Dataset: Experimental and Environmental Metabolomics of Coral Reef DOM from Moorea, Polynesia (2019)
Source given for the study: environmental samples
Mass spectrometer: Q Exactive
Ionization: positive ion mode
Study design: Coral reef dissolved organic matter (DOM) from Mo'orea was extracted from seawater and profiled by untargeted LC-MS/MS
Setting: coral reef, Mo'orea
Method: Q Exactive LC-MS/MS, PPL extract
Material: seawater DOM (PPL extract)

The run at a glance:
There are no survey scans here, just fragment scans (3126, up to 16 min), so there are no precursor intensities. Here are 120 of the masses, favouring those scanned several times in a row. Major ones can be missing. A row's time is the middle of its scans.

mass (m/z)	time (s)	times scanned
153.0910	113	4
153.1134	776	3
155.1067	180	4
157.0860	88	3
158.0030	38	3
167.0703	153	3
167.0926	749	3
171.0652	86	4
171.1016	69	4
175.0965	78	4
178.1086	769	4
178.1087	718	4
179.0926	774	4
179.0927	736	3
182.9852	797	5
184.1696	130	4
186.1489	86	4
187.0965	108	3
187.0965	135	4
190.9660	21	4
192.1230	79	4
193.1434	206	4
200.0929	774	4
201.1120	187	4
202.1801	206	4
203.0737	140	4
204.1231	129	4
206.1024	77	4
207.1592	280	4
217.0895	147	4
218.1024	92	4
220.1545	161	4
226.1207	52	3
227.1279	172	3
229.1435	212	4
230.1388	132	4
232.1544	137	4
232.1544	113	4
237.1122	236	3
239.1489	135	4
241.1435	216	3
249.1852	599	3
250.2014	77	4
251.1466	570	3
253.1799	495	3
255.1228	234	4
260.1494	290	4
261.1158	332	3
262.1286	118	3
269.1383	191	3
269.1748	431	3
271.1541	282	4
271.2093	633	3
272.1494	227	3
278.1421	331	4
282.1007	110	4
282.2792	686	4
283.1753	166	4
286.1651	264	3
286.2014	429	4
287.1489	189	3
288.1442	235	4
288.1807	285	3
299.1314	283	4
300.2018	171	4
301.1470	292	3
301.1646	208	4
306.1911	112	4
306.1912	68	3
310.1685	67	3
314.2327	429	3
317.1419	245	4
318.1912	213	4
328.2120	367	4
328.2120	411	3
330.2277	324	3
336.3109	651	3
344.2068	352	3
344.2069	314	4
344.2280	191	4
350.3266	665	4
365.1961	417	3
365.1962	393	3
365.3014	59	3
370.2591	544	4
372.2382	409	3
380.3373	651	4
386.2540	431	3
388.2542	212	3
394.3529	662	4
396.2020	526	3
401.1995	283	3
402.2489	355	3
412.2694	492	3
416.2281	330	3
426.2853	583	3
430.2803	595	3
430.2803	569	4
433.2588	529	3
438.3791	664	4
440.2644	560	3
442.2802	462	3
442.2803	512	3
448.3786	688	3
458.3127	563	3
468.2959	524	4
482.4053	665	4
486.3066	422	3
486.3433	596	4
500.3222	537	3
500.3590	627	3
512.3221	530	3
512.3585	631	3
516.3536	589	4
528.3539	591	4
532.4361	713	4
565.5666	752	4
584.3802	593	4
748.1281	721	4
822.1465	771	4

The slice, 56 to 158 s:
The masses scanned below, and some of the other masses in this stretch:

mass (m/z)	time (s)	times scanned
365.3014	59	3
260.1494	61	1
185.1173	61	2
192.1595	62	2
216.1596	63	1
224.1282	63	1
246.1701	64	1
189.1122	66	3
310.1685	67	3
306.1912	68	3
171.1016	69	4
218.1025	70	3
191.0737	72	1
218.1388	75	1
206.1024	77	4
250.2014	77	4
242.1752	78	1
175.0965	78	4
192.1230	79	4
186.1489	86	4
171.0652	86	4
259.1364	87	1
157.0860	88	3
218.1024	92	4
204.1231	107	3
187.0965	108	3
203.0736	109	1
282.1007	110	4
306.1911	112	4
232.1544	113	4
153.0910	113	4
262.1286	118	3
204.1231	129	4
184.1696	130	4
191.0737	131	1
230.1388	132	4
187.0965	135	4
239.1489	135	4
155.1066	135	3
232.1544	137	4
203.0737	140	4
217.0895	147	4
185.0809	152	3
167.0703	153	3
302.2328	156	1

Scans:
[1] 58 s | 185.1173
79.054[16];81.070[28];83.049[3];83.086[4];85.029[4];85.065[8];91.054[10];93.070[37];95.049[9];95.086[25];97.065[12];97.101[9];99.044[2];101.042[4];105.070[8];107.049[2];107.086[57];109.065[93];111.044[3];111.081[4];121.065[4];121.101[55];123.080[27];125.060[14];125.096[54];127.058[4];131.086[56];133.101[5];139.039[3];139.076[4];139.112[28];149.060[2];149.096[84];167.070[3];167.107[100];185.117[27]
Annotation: Ion C10H17O3+, likely [M+H]+ of C10H16O3; structure open.
Peak assignments:
- 79.054 = C6H7+ (C4H10O3 lost)
- 81.070 = C6H9+ (C4H8O3 lost)
- 85.029 = C4H5O2+ (C6H12O lost)
- 85.065 = C5H9O+ (C5H8O2 lost)
- 91.054 = C7H7+
- 93.070 = C7H9+ (C3H8O3 lost)
- 95.049 = C6H7O+ (C4H10O2 lost)
- 95.086 = C7H11+ (C3H6O3 lost)
- 97.065 = C6H9O+ (C4H8O2 lost)
- 97.101 = C7H13+ (C3H4O3 lost)
- 105.070 = C8H9+
- 107.086 = C8H11+ (C2H6O3 lost)
- 109.065 = C7H9O+ (C3H8O2 lost)
- 121.065 = C8H9O+
- 131.086 = C10H11+ (3 H2O lost)
- 139.112 = C9H15O+ (CH2O2 lost)
- 185.117 = precursor
Possible structures for C10H16O3 [M+H]+ (probability):
- 0.14 3-isopropenyl-6-oxoheptanoic acid, C=C(C)C(CCC(C)=O)CC(=O)O
- 0.86 something else

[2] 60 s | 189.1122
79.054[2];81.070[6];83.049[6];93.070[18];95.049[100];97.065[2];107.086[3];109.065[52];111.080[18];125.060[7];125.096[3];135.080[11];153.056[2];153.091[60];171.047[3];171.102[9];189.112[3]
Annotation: Ion C9H17O4+, likely [M+H]+ of C9H16O4; structure open.
Peak assignments:
- 81.070 = C6H9+ (C3H8O4 lost)
- 83.049 = C5H7O+ (C4H10O3 lost)
- 93.070 = C7H9+
- 95.049 = C6H7O+
- 109.065 = C7H9O+
- 111.080 = C7H11O+ (C2H6O3 lost)
- 171.102 = C9H15O3+ (H2O lost)
- 189.112 = precursor

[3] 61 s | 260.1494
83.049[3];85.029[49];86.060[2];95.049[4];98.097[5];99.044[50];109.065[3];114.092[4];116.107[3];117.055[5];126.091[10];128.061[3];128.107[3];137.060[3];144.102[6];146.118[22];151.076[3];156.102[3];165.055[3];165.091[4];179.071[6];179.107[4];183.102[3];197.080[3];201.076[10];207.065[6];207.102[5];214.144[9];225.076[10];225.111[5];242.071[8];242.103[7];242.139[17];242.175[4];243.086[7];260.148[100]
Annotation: Level 3: CAR 5:1;O | C12H21NO5 | [M+H]+.
Peak assignments:
- 83.049 = C5H7O+ (C7H15NO4 lost)
- 85.029 = C4H5O2+ (C8H17NO3 lost)
- 86.060 = C4H8NO+ (C8H14O4 lost)
- 95.049 = C6H7O+ (C6H15NO4 lost)
- 98.097 = C6H12N+ (C6H10O5 lost)
- 99.044 = C5H7O2+ (C7H15NO3 lost)
- 109.065 = C7H9O+ (C5H13NO4 lost)
- 114.092 = C6H12NO+ (C6H10O4 lost)
- 116.107 = C6H14NO+ (C6H8O4 lost)
- 117.055 = C5H9O3+ (C7H13NO2 lost)
- 126.091 = C7H12NO+ (C5H10O4 lost)
- 128.107 = C7H14NO+ (C5H8O4 lost)
- 137.060 = C8H9O2+
- 144.102 = C7H14NO2+ (C5H8O3 lost)
- 146.118 = C7H16NO2+ (C5H6O3 lost)
- 151.076 = C9H11O2+
- 156.102 = C8H14NO2+ (C4H8O3 lost)
- 165.055 = C9H9O3+
- 179.071 = C10H11O3+
- 179.107 = C11H15O2+
- 183.102 = C10H15O3+ (C2H7NO2 lost)
- 201.076 = C9H13O5+ (C3H9N lost)
- 207.102 = C12H15O3+ (2 H2O + NH3 lost)
- 214.144 = C11H20NO3+ (CH2O2 lost)
- 242.139 = C12H20NO4+ (H2O lost)
- 260.148 = precursor

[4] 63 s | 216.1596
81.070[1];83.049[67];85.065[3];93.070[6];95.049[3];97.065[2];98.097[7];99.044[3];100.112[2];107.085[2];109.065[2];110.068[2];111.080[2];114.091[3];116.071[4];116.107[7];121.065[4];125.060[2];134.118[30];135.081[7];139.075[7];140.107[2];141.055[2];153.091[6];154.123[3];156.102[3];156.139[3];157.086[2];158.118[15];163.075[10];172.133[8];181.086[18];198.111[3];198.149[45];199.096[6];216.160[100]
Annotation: Ion formula C11H22NO3+; adduct and structure open.
Peak assignments:
- 83.049 = C5H7O+ (C6H15NO2 lost)
- 85.065 = C5H9O+ (C6H13NO2 lost)
- 93.070 = C7H9+
- 95.049 = C6H7O+
- 98.097 = C6H12N+ (C5H10O3 lost)
- 99.044 = C5H7O2+ (C6H15NO lost)
- 114.091 = C6H12NO+ (C5H10O2 lost)
- 116.071 = C5H10NO2+ (C6H12O lost)
- 116.107 = C6H14NO+ (C5H8O2 lost)
- 121.065 = C8H9O+
- 134.118 = C6H16NO2+ (C5H6O lost)
- 154.123 = C9H16NO+ (C2H6O2 lost)
- 156.102 = C8H14NO2+ (C3H8O lost)
- 156.139 = C9H18NO+ (C2H4O2 lost)
- 158.118 = C8H16NO2+ (C3H6O lost)
- 172.133 = C9H18NO2+ (C2H4O lost)
- 198.149 = C11H20NO2+ (H2O lost)
- 216.160 = precursor

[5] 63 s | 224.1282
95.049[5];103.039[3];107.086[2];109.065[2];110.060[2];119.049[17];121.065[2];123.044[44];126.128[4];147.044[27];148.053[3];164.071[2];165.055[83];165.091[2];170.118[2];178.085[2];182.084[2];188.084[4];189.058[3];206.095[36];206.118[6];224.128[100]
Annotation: Ion formula C12H18NO3+; adduct and structure open. Likely class: Carboxylic acids and derivatives.
Peak assignments:
- 95.049 = C6H7O+ (C6H11NO2 lost)
- 119.049 = C8H7O+ (C4H11NO2 lost)
- 123.044 = C7H7O2+ (C5H11NO lost)
- 126.128 = C8H16N+ (C4H2O3 lost)
- 147.044 = C9H7O2+
- 165.055 = C9H9O3+ (C3H9N lost)
- 206.118 = C12H16NO2+ (H2O lost)
- 224.128 = precursor

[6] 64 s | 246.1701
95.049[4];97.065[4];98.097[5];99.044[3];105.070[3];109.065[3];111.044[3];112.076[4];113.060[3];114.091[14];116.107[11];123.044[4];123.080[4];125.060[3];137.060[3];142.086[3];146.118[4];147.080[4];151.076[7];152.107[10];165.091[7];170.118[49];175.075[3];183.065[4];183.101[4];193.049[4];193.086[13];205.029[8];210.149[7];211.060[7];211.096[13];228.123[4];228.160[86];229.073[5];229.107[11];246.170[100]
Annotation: Ion formula C12H24NO4+; adduct and structure open.
Peak assignments:
- 95.049 = C6H7O+
- 97.065 = C6H9O+ (C6H15NO3 lost)
- 98.097 = C6H12N+ (C6H12O4 lost)
- 112.076 = C6H10NO+ (C6H14O3 lost)
- 114.091 = C6H12NO+ (C6H12O3 lost)
- 116.107 = C6H14NO+ (C6H10O3 lost)
- 123.044 = C7H7O2+
- 146.118 = C7H16NO2+ (C5H8O2 lost)
- 147.080 = C10H11O+
- 151.076 = C9H11O2+
- 152.107 = C9H14NO+
- 170.118 = C9H16NO2+ (C3H8O2 lost)
- 183.101 = C10H15O3+
- 210.149 = C12H20NO2+ (2 H2O lost)
- 228.160 = C12H22NO3+ (H2O lost)
- 246.170 = precursor

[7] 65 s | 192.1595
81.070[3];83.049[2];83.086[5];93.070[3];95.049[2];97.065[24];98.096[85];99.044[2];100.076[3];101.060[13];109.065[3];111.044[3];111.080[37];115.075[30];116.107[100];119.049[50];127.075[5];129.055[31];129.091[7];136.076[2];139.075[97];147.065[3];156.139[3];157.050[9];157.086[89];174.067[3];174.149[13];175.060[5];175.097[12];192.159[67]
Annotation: Ion C9H22NO3+, likely [M+H]+ of C9H21NO3; structure open.
Peak assignments:
- 83.086 = C6H11+
- 97.065 = C6H9O+
- 98.096 = C6H12N+
- 101.060 = C5H9O2+
- 111.080 = C7H11O+
- 115.075 = C6H11O2+
- 116.107 = C6H14NO+ (C3H8O2 lost)
- 129.091 = C7H13O2+
- 174.149 = C9H20NO2+ (H2O lost)
- 192.159 = precursor

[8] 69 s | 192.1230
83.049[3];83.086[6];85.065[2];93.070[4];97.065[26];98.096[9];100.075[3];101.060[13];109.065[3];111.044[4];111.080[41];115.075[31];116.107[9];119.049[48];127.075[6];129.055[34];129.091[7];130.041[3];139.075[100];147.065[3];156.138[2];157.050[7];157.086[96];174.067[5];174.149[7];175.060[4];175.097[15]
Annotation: Ion formula C8H18NO4+; adduct and structure open.
Peak assignments:
- 83.086 = C6H11+ (C2H7NO4 lost)
- 97.065 = C6H9O+
- 101.060 = C5H9O2+ (C3H9NO2 lost)
- 111.080 = C7H11O+
- 115.075 = C6H11O2+ (C2H7NO2 lost)
- 129.055 = C6H9O3+
- 129.091 = C7H13O2+ (CH5NO2 lost)
- 157.086 = C8H13O3+ (H2O + NH3 lost)
- 175.097 = C8H15O4+ (NH3 lost)

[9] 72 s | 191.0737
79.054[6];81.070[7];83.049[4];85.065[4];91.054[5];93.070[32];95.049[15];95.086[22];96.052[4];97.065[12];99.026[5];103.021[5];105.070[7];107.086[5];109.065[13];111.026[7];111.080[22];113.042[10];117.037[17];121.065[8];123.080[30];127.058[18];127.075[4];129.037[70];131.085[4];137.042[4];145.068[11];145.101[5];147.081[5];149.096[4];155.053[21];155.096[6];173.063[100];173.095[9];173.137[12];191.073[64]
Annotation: Ion formula C8H15O3S+; adduct and structure open.
Peak assignments:
- 79.054 = C6H7+
- 81.070 = C6H9+ (C2H6O3S lost)
- 91.054 = C7H7+
- 93.070 = C7H9+
- 95.049 = C6H7O+
- 95.086 = C7H11+ (CH4O3S lost)
- 97.065 = C6H9O+ (C2H6O2S lost)
- 99.026 = C5H7S+ (C3H8O3 lost)
- 103.021 = C4H7OS+ (C4H8O2 lost)
- 105.070 = C8H9+
- 107.086 = C8H11+
- 109.065 = C7H9O+
- 111.026 = C6H7S+
- 111.080 = C7H11O+ (CH4O2S lost)
- 113.042 = C6H9S+ (C2H6O3 lost)
- 117.037 = C5H9OS+ (C3H6O2 lost)
- 121.065 = C8H9O+
- 127.058 = C7H11S+ (CH2O2 + H2O lost)
- 129.037 = C6H9OS+ (C2H6O2 lost)
- 137.042 = C8H9S+ (3 H2O lost)
- 145.068 = C7H13OS+ (CH2O2 lost)
- 155.053 = C8H11OS+ (2 H2O lost)
- 173.063 = C8H13O2S+ (H2O lost)
- 191.073 = precursor

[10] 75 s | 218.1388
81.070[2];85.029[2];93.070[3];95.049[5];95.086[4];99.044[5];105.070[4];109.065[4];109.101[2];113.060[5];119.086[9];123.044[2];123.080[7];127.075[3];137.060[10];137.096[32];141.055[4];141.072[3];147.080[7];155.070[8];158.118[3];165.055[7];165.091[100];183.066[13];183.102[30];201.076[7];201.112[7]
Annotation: Ion C10H20NO4+, likely [M+NH4]+ of C10H16O4; structure open.
Peak assignments:
- 95.049 = C6H7O+
- 99.044 = C5H7O2+ (C5H13NO2 lost)
- 105.070 = C8H9+
- 113.060 = C6H9O2+ (C4H11NO2 lost)
- 119.086 = C9H11+
- 137.060 = C8H9O2+
- 137.096 = C9H13O+
- 141.055 = C7H9O3+
- 147.080 = C10H11O+
- 155.070 = C8H11O3+
- 183.102 = C10H15O3+ (H2O + NH3 lost)
- 201.112 = C10H17O4+ (NH3 lost)

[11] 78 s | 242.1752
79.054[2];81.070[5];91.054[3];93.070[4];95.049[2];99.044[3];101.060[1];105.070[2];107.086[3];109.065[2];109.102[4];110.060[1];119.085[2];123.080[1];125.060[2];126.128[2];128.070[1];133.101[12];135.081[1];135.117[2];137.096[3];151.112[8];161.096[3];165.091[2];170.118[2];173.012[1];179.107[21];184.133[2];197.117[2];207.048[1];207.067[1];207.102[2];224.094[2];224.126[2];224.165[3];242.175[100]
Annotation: Ion formula C13H24NO3+; adduct and structure open.
Peak assignments:
- 79.054 = C6H7+ (C7H17NO3 lost)
- 81.070 = C6H9+ (C7H15NO3 lost)
- 91.054 = C7H7+
- 93.070 = C7H9+ (C6H15NO3 lost)
- 95.049 = C6H7O+ (C7H17NO2 lost)
- 99.044 = C5H7O2+ (C8H17NO lost)
- 101.060 = C5H9O2+ (C8H15NO lost)
- 105.070 = C8H9+
- 107.086 = C8H11+ (C5H13NO3 lost)
- 109.065 = C7H9O+ (C6H15NO2 lost)
- 109.102 = C8H13+ (C5H11NO3 lost)
- 110.060 = C6H8NO+ (C7H16O2 lost)
- 119.085 = C9H11+
- 126.128 = C8H16N+ (C5H8O3 lost)
- 128.070 = C6H10NO2+ (C7H14O lost)
- 135.117 = C10H15+ (C3H9NO3 lost)
- 137.096 = C9H13O+ (C4H11NO2 lost)
- 151.112 = C10H15O+ (C3H9NO2 lost)
- 161.096 = C11H13O+
- 170.118 = C9H16NO2+ (C4H8O lost)
- 179.107 = C11H15O2+
- 184.133 = C10H18NO2+ (C3H6O lost)
- 197.117 = C11H17O3+ (C2H7N lost)
- 224.165 = C13H22NO2+ (H2O lost)
- 242.175 = precursor

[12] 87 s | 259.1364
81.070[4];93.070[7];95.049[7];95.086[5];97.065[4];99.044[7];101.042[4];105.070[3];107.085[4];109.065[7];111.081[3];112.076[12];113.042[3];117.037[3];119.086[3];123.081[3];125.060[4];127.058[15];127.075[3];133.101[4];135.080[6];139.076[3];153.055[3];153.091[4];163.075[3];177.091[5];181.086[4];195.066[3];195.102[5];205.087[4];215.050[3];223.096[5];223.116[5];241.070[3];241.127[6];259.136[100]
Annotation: Mass differences fit 2 H2O to 223.116. Fragments with one fitting formula: 111.081 C7H11O+, 109.065 C7H9O+, 107.085 C8H11+, 99.044 C5H7O2+, 97.065 C6H9O+, 95.086 C7H11+, 95.049 C6H7O+, 93.070 C7H9+, 81.070 C6H9+. No formula scored well. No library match.

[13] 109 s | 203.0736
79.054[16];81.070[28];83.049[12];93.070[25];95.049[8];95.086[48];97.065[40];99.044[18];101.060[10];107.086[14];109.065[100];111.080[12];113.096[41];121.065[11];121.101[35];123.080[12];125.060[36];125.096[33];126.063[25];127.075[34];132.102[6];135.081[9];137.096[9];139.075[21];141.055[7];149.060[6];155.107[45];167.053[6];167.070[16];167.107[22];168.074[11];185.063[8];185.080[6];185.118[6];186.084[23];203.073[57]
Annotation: Ion formula C9H15O3S+; adduct and structure open. Another ion of the same compound would help confirm this.
Peak assignments:
- 79.054 = C6H7+ (C3H8O3S lost)
- 81.070 = C6H9+ (C3H6O3S lost)
- 83.049 = C5H7O+ (C4H8O2S lost)
- 93.070 = C7H9+ (C2H6O3S lost)
- 95.049 = C6H7O+ (C3H8O2S lost)
- 95.086 = C7H11+ (C2H4O3S lost)
- 97.065 = C6H9O+ (C3H6O2S lost)
- 99.044 = C5H7O2+ (C4H8OS lost)
- 101.060 = C5H9O2+ (C4H6OS lost)
- 107.086 = C8H11+ (CH4O3S lost)
- 109.065 = C7H9O+ (C2H6O2S lost)
- 111.080 = C7H11O+ (C2H4O2S lost)
- 113.096 = C7H13O+ (C2H2O2S lost)
- 121.065 = C8H9O+
- 137.096 = C9H13O+ (H2O2S lost)
- 141.055 = C7H9O3+ (C2H6S lost)
- 149.060 = C9H9O2+
- 155.107 = C9H15O2+ (OS lost)
- 167.053 = C9H11OS+ (2 H2O lost)
- 167.070 = C9H11O3+
- 185.063 = C9H13O2S+ (H2O lost)
- 203.073 = precursor

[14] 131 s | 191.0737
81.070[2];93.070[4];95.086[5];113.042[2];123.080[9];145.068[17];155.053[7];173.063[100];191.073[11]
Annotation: Ion C8H15O3S+, likely [M+H]+ of C8H14O3S; structure open.
Peak assignments:
- 95.086 = C7H11+ (CH4O3S lost)
- 145.068 = C7H13OS+ (CH2O2 lost)
- 155.053 = C8H11OS+ (2 H2O lost)
- 173.063 = C8H13O2S+ (H2O lost)
- 191.073 = precursor

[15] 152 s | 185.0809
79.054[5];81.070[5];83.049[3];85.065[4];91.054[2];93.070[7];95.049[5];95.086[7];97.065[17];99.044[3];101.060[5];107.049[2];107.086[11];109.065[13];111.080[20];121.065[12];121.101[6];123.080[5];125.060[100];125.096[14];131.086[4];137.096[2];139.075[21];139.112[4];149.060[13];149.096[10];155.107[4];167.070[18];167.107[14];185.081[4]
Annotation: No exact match. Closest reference: Hydroxyphenyllactic acid, O=C(O)C(O)Cc1ccc(O)cc1 ([M+H]+ 183.0652), shifted by +2.0157 (+H2). Likely C9H12O4, observed as [M+H]+. Treat the relationship as a lead only.
Peak assignments:
- 79.054 = C6H7+ (C3H6O4 lost)
- 81.070 = C6H9+ (C3H4O4 lost)
- 91.054 = C7H7+ (C2H6O4 lost)
- 93.070 = C7H9+ (C2H4O4 lost)
- 95.049 = C6H7O+ (C3H6O3 lost)
- 95.086 = C7H11+ (C2H2O4 lost)
- 97.065 = C6H9O+ (C3H4O3 lost)
- 107.049 = C7H7O+ (C2H6O3 lost)
- 109.065 = C7H9O+ (C2H4O3 lost)
- 111.080 = C7H11O+ (C2H2O3 lost)
- 121.065 = C8H9O+ (CH2O2 + H2O lost)
- 149.060 = C9H9O2+ (2 H2O lost)
- 167.070 = C9H11O3+ (H2O lost)
- 185.081 = precursor

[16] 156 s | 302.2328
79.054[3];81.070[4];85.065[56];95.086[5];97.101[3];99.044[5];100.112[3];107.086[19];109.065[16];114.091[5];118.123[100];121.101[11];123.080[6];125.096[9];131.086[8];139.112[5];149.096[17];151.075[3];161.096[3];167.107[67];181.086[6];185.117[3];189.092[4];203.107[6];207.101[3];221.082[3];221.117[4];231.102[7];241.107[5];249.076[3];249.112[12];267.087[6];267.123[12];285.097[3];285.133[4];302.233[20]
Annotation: Ion formula probably C16H32NO4+.
Peak assignments:
- 81.070 = C6H9+
- 85.065 = C5H9O+
- 95.086 = C7H11+
- 99.044 = C5H7O2+
- 107.086 = C8H11+
- 109.065 = C7H9O+
- 114.091 = C6H12NO+ (C10H20O3 lost)
- 118.123 = C6H16NO+ (C10H16O3 lost)
- 131.086 = C10H11+
- 139.112 = C9H15O+ (C7H17NO3 lost)
- 302.233 = precursor

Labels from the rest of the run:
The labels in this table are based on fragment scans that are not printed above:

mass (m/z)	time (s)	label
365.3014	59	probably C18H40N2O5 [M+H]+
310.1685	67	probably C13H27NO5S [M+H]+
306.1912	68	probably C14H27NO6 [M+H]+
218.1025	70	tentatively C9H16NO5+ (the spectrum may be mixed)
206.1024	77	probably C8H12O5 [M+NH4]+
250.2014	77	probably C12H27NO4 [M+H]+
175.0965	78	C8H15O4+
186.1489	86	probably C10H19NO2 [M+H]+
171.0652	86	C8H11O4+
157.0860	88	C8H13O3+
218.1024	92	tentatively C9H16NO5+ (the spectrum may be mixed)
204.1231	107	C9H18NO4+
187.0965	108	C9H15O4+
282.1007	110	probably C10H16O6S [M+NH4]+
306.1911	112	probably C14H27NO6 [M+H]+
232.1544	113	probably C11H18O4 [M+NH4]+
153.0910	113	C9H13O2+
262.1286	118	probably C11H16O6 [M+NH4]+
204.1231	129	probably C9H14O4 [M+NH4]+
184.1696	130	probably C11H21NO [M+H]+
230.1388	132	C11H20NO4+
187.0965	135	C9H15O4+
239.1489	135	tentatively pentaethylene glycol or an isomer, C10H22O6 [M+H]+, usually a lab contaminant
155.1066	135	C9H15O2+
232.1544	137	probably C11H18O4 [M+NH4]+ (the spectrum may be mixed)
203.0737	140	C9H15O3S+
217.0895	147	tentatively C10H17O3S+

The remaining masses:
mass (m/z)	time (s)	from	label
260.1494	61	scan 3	CAR 5:1;O, C12H21NO5 [M+H]+
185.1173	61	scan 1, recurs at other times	probably C10H16O3 [M+H]+ (perhaps background, or a peak's tail)
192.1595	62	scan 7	probably C9H21NO3 [M+H]+
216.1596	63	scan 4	C11H22NO3+
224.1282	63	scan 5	C12H18NO3+
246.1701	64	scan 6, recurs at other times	C12H24NO4+ (perhaps background, or a peak's tail)
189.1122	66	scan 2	probably C9H16O4 [M+H]+
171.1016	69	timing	probably [M+H-H2O]+ of the molecule that gives 189.1122 (C9H16O4)
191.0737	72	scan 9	C8H15O3S+
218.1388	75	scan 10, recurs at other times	probably C10H16O4 [M+NH4]+ (perhaps background, or a peak's tail)
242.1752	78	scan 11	C13H24NO3+
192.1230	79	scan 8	C8H18NO4+
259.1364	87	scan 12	unlabelled
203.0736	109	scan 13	probably C9H15O3S+
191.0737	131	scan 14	probably C8H14O3S [M+H]+
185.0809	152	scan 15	probably C9H12O4 [M+H]+
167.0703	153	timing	probably [M+H-H2O]+ of the molecule that gives 185.0809 (C9H12O4)
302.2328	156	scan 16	tentatively C16H32NO4+

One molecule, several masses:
- At 66 s, 2 masses probably come from one molecule, C9H16O4: 189.1122 [M+H]+ and 171.1016 [M+H-H2O]+.
- At 152 s, 2 masses probably come from one molecule, C9H12O4: 185.0809 [M+H]+ and 167.0703 [M+H-H2O]+.